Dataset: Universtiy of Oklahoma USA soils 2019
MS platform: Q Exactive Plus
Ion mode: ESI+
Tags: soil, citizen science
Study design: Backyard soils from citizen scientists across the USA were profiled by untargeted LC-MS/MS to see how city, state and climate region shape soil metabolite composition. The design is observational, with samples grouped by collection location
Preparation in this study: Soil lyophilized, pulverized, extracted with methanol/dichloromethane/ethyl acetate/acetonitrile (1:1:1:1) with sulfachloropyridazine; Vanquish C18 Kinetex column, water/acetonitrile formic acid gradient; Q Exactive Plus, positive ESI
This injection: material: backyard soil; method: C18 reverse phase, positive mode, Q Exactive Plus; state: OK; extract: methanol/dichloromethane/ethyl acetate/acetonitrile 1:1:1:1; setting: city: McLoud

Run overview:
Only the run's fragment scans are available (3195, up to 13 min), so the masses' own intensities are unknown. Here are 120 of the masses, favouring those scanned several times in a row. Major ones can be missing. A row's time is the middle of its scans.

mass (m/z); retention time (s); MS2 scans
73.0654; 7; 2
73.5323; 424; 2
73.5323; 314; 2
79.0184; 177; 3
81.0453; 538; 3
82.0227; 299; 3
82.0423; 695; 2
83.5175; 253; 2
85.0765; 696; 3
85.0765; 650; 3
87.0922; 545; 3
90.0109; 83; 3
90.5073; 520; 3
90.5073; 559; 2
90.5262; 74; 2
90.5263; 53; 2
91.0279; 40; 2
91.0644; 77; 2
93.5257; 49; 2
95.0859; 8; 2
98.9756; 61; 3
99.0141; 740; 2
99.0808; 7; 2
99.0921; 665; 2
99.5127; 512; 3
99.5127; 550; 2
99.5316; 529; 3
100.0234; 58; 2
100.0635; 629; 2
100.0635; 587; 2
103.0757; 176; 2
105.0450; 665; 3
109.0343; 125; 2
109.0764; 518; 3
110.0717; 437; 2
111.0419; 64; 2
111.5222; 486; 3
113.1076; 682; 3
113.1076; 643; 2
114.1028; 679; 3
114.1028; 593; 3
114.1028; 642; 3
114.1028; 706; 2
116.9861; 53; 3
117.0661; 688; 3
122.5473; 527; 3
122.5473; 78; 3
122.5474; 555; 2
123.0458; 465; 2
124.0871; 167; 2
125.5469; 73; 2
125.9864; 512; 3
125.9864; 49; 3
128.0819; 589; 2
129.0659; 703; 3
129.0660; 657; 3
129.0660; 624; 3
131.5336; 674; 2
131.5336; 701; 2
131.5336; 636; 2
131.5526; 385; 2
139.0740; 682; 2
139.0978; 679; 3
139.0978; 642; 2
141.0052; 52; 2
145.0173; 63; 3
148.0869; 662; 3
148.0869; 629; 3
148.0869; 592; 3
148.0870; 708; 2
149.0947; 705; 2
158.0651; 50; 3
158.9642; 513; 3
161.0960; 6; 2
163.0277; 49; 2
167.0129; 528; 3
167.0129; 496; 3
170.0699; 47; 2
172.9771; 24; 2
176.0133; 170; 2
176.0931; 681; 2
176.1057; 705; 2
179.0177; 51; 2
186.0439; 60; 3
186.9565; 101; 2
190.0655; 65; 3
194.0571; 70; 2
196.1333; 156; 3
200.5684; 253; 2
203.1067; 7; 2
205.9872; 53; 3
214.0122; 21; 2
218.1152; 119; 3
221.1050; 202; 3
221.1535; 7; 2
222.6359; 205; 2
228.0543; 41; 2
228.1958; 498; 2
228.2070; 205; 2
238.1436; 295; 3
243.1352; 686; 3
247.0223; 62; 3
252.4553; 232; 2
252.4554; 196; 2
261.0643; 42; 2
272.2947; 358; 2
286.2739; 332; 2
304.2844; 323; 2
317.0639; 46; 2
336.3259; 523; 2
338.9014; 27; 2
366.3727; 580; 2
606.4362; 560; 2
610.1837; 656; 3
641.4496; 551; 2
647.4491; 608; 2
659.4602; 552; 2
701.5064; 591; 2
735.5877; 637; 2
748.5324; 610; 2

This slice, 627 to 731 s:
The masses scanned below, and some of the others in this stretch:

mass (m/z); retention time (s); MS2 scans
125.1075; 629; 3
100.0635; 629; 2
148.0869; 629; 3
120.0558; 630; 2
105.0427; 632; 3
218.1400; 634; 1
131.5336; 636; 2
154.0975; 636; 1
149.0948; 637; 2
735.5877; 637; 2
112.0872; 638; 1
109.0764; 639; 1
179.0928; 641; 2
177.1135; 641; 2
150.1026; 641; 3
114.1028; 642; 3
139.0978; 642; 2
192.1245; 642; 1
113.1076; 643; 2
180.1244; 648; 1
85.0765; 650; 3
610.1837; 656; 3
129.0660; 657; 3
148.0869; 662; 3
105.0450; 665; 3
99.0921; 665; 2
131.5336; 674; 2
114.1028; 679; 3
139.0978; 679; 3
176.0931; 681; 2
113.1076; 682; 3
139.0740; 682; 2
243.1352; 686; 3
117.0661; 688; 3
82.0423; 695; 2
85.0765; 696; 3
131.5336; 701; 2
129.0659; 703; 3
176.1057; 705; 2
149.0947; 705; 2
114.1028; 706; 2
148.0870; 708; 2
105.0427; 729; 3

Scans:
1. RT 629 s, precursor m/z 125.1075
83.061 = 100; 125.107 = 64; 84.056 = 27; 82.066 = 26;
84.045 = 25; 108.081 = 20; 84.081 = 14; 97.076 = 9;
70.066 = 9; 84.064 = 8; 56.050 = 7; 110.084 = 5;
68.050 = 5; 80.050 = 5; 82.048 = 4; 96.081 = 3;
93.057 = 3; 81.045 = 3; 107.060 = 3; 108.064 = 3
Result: The ion is C7H13N2+.
Annotated peaks:
- 125.107 = precursor
- 108.081 = C7H10N+ loss of NH3
- 97.076 = C5H9N2+ loss of C2H4
- 84.081 = C5H10N+ loss of C2H3N
- 83.061 = C4H7N2+ loss of C3H6
- 82.066 = C5H8N+ loss of C2H5N
- 80.050 = C5H6N+ loss of C2H7N
- 70.066 = C4H8N+ loss of C3H5N
- 68.050 = C4H6N+ loss of C3H7N
- 56.050 = C3H6N+ loss of C4H7N

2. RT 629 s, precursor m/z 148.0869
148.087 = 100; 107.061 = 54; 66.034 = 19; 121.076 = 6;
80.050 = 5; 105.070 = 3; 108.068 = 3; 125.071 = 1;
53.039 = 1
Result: The ion is C8H10N3+.
Annotated peaks:
- 148.087 = precursor
- 121.076 = C7H9N2+ loss of HCN
- 107.061 = C6H7N2+ loss of C2H3N
- 80.050 = C5H6N+ loss of C3H4N2
- 66.034 = C4H4N+ loss of C4H6N2

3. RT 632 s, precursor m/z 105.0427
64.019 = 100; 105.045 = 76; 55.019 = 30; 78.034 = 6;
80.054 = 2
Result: The ion is C6H5N2+.
Annotated peaks:
- 105.045 = precursor
- 78.034 = C5H4N+ loss of HCN
- 64.019 = C4H2N+ loss of C2H3N

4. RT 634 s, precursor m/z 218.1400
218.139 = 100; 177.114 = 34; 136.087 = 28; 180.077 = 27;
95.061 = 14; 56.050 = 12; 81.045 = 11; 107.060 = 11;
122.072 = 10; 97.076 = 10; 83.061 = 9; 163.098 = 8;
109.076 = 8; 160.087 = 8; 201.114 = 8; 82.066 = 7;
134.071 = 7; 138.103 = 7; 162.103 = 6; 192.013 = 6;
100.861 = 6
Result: The ion is C11H16N5+.
Annotated peaks:
- 218.139 = precursor
- 201.114 = C11H13N4+ loss of NH3
- 163.098 = C8H11N4+ loss of C3H5N
- 162.103 = C9H12N3+ loss of C2H4N2
- 160.087 = C9H10N3+ loss of C2H6N2
- 138.103 = C7H12N3+ loss of C4H4N2
- 136.087 = C7H10N3+ loss of C4H6N2
- 134.071 = C7H8N3+ loss of C4H8N2
- 122.072 = C6H8N3+ loss of C5H8N2
- 109.076 = C6H9N2+
- 107.060 = C6H7N2+
- 97.076 = C5H9N2+
- 95.061 = C5H7N2+
- 83.061 = C4H7N2+
- 82.066 = C5H8N+
- 81.045 = C4H5N2+
- 56.050 = C3H6N+

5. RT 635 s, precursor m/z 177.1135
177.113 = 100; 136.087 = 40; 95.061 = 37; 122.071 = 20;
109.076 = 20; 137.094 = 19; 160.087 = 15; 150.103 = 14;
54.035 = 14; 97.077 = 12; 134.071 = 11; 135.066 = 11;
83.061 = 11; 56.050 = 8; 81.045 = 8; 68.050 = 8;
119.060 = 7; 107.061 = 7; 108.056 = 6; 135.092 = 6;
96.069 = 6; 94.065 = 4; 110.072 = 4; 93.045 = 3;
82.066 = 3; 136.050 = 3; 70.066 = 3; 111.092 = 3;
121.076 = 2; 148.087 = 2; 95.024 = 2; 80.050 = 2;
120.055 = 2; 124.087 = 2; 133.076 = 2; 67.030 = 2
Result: The ion is C9H13N4+.
Annotated peaks:
- 177.113 = precursor
- 160.087 = C9H10N3+ loss of NH3
- 150.103 = C8H12N3+ loss of HCN
- 148.087 = C8H10N3+ loss of CH3N
- 137.094 = C7H11N3+•
- 136.087 = C7H10N3+ loss of C2H3N
- 135.092 = C8H11N2+ loss of CH2N2
- 135.066 = C6H7N4+ loss of C3H6
- 134.071 = C7H8N3+ loss of C2H5N
- 133.076 = C8H9N2+ loss of CH4N2
- 124.087 = C6H10N3+ loss of C3H3N
- 122.071 = C6H8N3+ loss of C3H5N
- 121.076 = C7H9N2+ loss of C2H4N2
- 120.055 = C6H6N3+ loss of C3H7N
- 119.060 = C7H7N2+ loss of C2H6N2
- 111.092 = C6H11N2+ loss of C3H2N2
- 110.072 = C5H8N3+ loss of C4H5N
- 109.076 = C6H9N2+ loss of C3H4N2
- 108.056 = C5H6N3+ loss of C4H7N
- 107.061 = C6H7N2+ loss of C3H6N2
- 97.077 = C5H9N2+ loss of C4H4N2
- 95.061 = C5H7N2+ loss of C4H6N2
- 94.065 = C6H8N+ loss of C3H5N3
- 93.045 = C5H5N2+ loss of C4H8N2
- 83.061 = C4H7N2+ loss of C5H6N2
- 82.066 = C5H8N+ loss of C4H5N3
- 81.045 = C4H5N2+ loss of C5H8N2
- 80.050 = C5H6N+ loss of C4H7N3
- 70.066 = C4H8N+
- 68.050 = C4H6N+
- 67.030 = C3H3N2+
- 56.050 = C3H6N+
- 54.035 = C3H4N+

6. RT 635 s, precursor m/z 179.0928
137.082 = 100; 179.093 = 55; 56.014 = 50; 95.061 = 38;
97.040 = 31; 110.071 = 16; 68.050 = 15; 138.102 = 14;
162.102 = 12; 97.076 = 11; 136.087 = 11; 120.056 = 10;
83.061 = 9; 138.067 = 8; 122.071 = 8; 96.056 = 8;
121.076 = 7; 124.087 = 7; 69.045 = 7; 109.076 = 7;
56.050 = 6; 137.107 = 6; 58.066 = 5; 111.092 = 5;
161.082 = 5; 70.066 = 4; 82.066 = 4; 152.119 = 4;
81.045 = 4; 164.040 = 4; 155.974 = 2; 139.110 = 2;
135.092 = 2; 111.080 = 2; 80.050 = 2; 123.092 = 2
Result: The ion is C8H11N4O+.
Annotated peaks:
- 179.093 = precursor
- 161.082 = C8H9N4+ loss of H2O
- 138.067 = C6H8N3O+ loss of C2H3N
- 137.082 = C6H9N4+ loss of C2H2O
- 136.087 = C7H10N3+ loss of HNCO
- 124.087 = C6H10N3+ loss of C2HNO
- 122.071 = C6H8N3+ loss of C2H3NO
- 121.076 = C7H9N2+ loss of CH2N2O
- 120.056 = C6H6N3+ loss of C2H5NO
- 111.092 = C6H11N2+ loss of C2N2O
- 110.071 = C5H8N3+ loss of C3H3NO
- 109.076 = C6H9N2+ loss of C2H2N2O
- 97.076 = C5H9N2+ loss of C3H2N2O
- 97.040 = C4H5N2O+ loss of C4H6N2
- 96.056 = C4H6N3+ loss of C4H5NO
- 95.061 = C5H7N2+ loss of C3H4N2O
- 83.061 = C4H7N2+ loss of C4H4N2O
- 82.066 = C5H8N+ loss of C3H3N3O
- 70.066 = C4H8N+
- 69.045 = C3H5N2+
- 68.050 = C4H6N+
- 58.066 = C3H8N+
- 56.050 = C3H6N+
- 56.014 = C2H2NO+

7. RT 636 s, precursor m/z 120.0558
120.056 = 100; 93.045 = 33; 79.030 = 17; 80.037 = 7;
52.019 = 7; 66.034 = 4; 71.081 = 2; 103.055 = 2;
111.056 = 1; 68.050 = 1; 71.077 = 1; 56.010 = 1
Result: The ion is C6H6N3+.
Annotated peaks:
- 120.056 = precursor
- 93.045 = C5H5N2+ loss of HCN
- 80.037 = C4H4N2+•
- 79.030 = C4H3N2+ loss of C2H3N
- 66.034 = C4H4N+ loss of C2H2N2
- 52.019 = C3H2N+ loss of C3H4N2

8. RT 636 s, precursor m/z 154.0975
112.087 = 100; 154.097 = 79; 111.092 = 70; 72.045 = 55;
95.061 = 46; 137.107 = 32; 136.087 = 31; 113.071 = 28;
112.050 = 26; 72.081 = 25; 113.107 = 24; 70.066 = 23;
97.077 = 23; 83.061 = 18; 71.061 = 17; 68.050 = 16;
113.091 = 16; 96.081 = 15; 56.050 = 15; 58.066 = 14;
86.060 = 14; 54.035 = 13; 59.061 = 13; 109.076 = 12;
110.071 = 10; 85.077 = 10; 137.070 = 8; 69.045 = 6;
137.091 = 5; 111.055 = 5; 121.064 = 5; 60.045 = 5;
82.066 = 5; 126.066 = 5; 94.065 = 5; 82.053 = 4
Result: Likely formula C7H11N3O ([M+H]+, ion C7H12N3O+).
Annotated peaks:
- 154.097 = precursor
- 136.087 = C7H10N3+ loss of H2O
- 126.066 = C5H8N3O+ loss of C2H4
- 113.071 = C5H9N2O+ loss of C2H3N
- 112.087 = C5H10N3+ loss of C2H2O
- 112.050 = C4H6N3O+ loss of C3H6
- 111.092 = C6H11N2+ loss of HNCO
- 111.055 = C5H7N2O+ loss of C2H5N
- 110.071 = C5H8N3+ loss of C2H4O
- 109.076 = C6H9N2+ loss of CH3NO
- 97.077 = C5H9N2+ loss of C2H3NO
- 96.081 = C6H10N+ loss of CH2N2O
- 95.061 = C5H7N2+ loss of C2H5NO
- 94.065 = C6H8N+ loss of CH4N2O
- 86.060 = C4H8NO+ loss of C3H4N2
- 85.077 = C4H9N2+ loss of C3H3NO
- 83.061 = C4H7N2+ loss of C3H5NO
- 82.066 = C5H8N+ loss of C2H4N2O
- 72.081 = C4H10N+ loss of C3H2N2O
- 72.045 = C3H6NO+ loss of C4H6N2
- 71.061 = C3H7N2+ loss of C4H5NO
- 70.066 = C4H8N+ loss of C3H4N2O
- 69.045 = C3H5N2+ loss of C4H7NO
- 68.050 = C4H6N+ loss of C3H6N2O
- 60.045 = C2H6NO+ loss of C5H6N2
- 59.061 = C2H7N2+ loss of C5H5NO
- 58.066 = C3H8N+ loss of C4H4N2O
- 56.050 = C3H6N+ loss of C4H6N2O
- 54.035 = C3H4N+
Candidates for C7H11N3O [M+H]+, with the chance of each:
- N-Acetylhistamine, CC(=O)NCCc1c[nH]cn1, p=37%
- not listed, p=63%

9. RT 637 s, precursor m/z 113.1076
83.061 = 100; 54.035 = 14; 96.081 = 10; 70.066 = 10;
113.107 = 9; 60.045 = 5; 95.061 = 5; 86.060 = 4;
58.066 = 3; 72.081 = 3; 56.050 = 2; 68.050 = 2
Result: The ion is C6H13N2+.
Annotated peaks:
- 113.107 = precursor
- 96.081 = C6H10N+ loss of NH3
- 83.061 = C4H7N2+ loss of C2H6
- 70.066 = C4H8N+ loss of C2H5N
- 54.035 = C3H4N+ loss of C3H9N

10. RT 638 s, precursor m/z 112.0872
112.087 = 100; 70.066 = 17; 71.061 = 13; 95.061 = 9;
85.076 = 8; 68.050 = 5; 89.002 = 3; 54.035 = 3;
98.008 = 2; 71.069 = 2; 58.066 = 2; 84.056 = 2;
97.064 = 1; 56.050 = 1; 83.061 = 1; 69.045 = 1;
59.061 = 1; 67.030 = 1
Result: The ion is C5H10N3+.
Annotated peaks:
- 112.087 = precursor
- 95.061 = C5H7N2+ loss of NH3
- 85.076 = C4H9N2+ loss of HCN
- 84.056 = C3H6N3+ loss of C2H4
- 83.061 = C4H7N2+ loss of CH3N
- 71.061 = C3H7N2+ loss of C2H3N
- 70.066 = C4H8N+ loss of CH2N2
- 69.045 = C3H5N2+ loss of C2H5N
- 68.050 = C4H6N+ loss of CH4N2
- 59.061 = C2H7N2+ loss of C3H3N
- 58.066 = C3H8N+ loss of C2H2N2
- 56.050 = C3H6N+ loss of C2H4N2
- 54.035 = C3H4N+ loss of C2H6N2

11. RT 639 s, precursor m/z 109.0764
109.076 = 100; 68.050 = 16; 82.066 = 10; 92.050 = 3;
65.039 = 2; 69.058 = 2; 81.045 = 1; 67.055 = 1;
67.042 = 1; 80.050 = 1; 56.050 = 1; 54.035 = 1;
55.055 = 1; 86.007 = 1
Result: The ion is C6H9N2+. Likely class: Organonitrogen compounds.
Annotated peaks:
- 109.076 = precursor
- 92.050 = C6H6N+ loss of NH3
- 82.066 = C5H8N+ loss of HCN
- 81.045 = C4H5N2+ loss of C2H4
- 80.050 = C5H6N+ loss of CH3N
- 68.050 = C4H6N+ loss of C2H3N
- 67.055 = C5H7+ loss of CH2N2
- 65.039 = C5H5+ loss of CH4N2
- 56.050 = C3H6N+ loss of C3H3N
- 55.055 = C4H7+ loss of C2H2N2
- 54.035 = C3H4N+ loss of C3H5N

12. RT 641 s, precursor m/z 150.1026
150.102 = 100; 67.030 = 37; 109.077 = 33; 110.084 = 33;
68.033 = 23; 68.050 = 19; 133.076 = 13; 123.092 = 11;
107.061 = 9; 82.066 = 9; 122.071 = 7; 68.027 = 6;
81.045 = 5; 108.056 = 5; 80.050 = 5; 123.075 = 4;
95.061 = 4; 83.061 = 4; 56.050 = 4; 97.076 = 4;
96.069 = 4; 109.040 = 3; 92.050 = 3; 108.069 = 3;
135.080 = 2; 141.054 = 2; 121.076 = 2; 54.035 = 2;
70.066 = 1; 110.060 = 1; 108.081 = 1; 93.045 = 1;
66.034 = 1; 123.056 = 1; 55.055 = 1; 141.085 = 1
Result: The ion is C8H12N3+.
Annotated peaks:
- 150.102 = precursor
- 133.076 = C8H9N2+ loss of NH3
- 123.092 = C7H11N2+ loss of HCN
- 122.071 = C6H8N3+ loss of C2H4
- 121.076 = C7H9N2+ loss of CH3N
- 109.077 = C6H9N2+ loss of C2H3N
- 108.056 = C5H6N3+ loss of C3H6
- 107.061 = C6H7N2+ loss of C2H5N
- 97.076 = C5H9N2+ loss of C3H3N
- 95.061 = C5H7N2+ loss of C3H5N
- 92.050 = C6H6N+ loss of C2H6N2
- 83.061 = C4H7N2+ loss of C4H5N
- 82.066 = C5H8N+ loss of C3H4N2
- 81.045 = C4H5N2+ loss of C4H7N
- 80.050 = C5H6N+ loss of C3H6N2
- 68.050 = C4H6N+ loss of C4H6N2
- 67.030 = C3H3N2+ loss of C5H9N
- 56.050 = C3H6N+ loss of C5H6N2
- 54.035 = C3H4N+ loss of C5H8N2

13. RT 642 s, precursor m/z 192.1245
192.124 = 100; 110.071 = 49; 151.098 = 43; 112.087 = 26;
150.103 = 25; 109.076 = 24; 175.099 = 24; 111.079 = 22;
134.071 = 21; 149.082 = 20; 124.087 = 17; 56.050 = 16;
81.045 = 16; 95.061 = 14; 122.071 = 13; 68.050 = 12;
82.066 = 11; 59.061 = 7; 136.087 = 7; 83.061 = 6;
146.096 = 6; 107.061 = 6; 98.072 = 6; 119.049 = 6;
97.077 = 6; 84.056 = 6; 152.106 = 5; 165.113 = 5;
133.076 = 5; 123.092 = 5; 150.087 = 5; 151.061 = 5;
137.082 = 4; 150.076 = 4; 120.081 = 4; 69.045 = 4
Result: The ion is C9H14N5+.
Annotated peaks:
- 192.124 = precursor
- 175.099 = C9H11N4+ loss of NH3
- 165.113 = C8H13N4+ loss of HCN
- 151.098 = C7H11N4+ loss of C2H3N
- 150.103 = C8H12N3+ loss of CH2N2
- 149.082 = C7H9N4+ loss of C2H5N
- 137.082 = C6H9N4+ loss of C3H5N
- 136.087 = C7H10N3+ loss of C2H4N2
- 134.071 = C7H8N3+ loss of C2H6N2
- 133.076 = C8H9N2+ loss of CH5N3
- 124.087 = C6H10N3+ loss of C3H4N2
- 123.092 = C7H11N2+ loss of C2H3N3
- 122.071 = C6H8N3+ loss of C3H6N2
- 112.087 = C5H10N3+ loss of C4H4N2
- 110.071 = C5H8N3+ loss of C4H6N2
- 109.076 = C6H9N2+ loss of C3H5N3
- 107.061 = C6H7N2+ loss of C3H7N3
- 98.072 = C4H8N3+ loss of C5H6N2
- 97.077 = C5H9N2+ loss of C4H5N3
- 95.061 = C5H7N2+ loss of C4H7N3
- 84.056 = C3H6N3+
- 83.061 = C4H7N2+
- 82.066 = C5H8N+
- 81.045 = C4H5N2+
- 69.045 = C3H5N2+
- 68.050 = C4H6N+
- 59.061 = C2H7N2+
- 56.050 = C3H6N+

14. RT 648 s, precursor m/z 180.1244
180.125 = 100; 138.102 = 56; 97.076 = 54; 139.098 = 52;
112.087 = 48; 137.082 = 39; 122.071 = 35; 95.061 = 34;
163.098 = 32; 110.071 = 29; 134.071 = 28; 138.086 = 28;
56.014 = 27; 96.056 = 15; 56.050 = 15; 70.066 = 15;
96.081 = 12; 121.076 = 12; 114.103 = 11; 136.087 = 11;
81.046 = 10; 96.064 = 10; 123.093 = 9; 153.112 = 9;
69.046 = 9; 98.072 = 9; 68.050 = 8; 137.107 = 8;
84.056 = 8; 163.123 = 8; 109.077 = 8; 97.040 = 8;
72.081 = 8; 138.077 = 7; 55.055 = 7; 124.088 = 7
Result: The ion is C8H14N5+.
Annotated peaks:
- 180.125 = precursor
- 163.098 = C8H11N4+ loss of NH3
- 139.098 = C6H11N4+ loss of C2H3N
- 138.102 = C7H12N3+ loss of CH2N2
- 138.077 = C5H8N5+ loss of C3H6
- 137.082 = C6H9N4+ loss of C2H5N
- 136.087 = C7H10N3+ loss of CH4N2
- 134.071 = C7H8N3+ loss of CH6N2
- 124.088 = C6H10N3+ loss of C2H4N2
- 123.093 = C7H11N2+ loss of CH3N3
- 122.071 = C6H8N3+ loss of C2H6N2
- 121.076 = C7H9N2+ loss of CH5N3
- 114.103 = C5H12N3+ loss of C3H2N2
- 112.087 = C5H10N3+ loss of C3H4N2
- 110.071 = C5H8N3+ loss of C3H6N2
- 109.077 = C6H9N2+ loss of C2H5N3
- 98.072 = C4H8N3+ loss of C4H6N2
- 97.076 = C5H9N2+ loss of C3H5N3
- 96.081 = C6H10N+ loss of C2H4N4
- 96.056 = C4H6N3+ loss of C4H8N2
- 95.061 = C5H7N2+ loss of C3H7N3
- 84.056 = C3H6N3+ loss of C5H8N2
- 81.046 = C4H5N2+ loss of C4H9N3
- 72.081 = C4H10N+
- 70.066 = C4H8N+
- 69.046 = C3H5N2+
- 68.050 = C4H6N+
- 56.050 = C3H6N+
- 55.055 = C4H7+

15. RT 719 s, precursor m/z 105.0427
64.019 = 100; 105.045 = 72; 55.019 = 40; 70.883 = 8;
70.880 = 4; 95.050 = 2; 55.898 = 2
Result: No confident formula. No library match.

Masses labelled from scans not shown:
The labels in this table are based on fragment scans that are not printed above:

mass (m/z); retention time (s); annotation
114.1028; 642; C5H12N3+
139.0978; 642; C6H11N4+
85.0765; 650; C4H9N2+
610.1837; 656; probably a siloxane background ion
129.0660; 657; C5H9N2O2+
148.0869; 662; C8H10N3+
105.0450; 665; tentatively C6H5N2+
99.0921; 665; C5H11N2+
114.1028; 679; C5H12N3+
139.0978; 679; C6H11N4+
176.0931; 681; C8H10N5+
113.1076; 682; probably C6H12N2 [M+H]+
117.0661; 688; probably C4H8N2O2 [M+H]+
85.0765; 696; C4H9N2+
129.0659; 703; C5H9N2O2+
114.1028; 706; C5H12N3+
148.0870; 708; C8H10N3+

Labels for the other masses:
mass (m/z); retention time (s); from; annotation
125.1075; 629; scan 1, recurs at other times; C7H13N2+ (perhaps background, or a peak's tail)
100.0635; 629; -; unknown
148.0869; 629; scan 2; C8H10N3+
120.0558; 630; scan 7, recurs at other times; C6H6N3+ (perhaps background, or a peak's tail)
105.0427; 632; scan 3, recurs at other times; C6H5N2+ (perhaps background, or a peak's tail)
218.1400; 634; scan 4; C11H16N5+
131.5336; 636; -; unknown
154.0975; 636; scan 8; probably C7H11N3O [M+H]+
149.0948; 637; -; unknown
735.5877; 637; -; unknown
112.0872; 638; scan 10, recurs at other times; C5H10N3+ (perhaps background, or a peak's tail)
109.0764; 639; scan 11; C6H9N2+
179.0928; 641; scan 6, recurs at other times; C8H11N4O+ (perhaps background, or a peak's tail)
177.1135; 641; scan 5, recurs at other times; C9H13N4+ (perhaps background, or a peak's tail)
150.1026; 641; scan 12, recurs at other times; C8H12N3+ (perhaps background, or a peak's tail)
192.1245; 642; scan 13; C9H14N5+
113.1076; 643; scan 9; C6H13N2+
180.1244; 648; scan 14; C8H14N5+
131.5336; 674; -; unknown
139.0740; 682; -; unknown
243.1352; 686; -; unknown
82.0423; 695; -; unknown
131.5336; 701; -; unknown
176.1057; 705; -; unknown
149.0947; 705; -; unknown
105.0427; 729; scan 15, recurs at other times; unknown (perhaps background, or a peak's tail)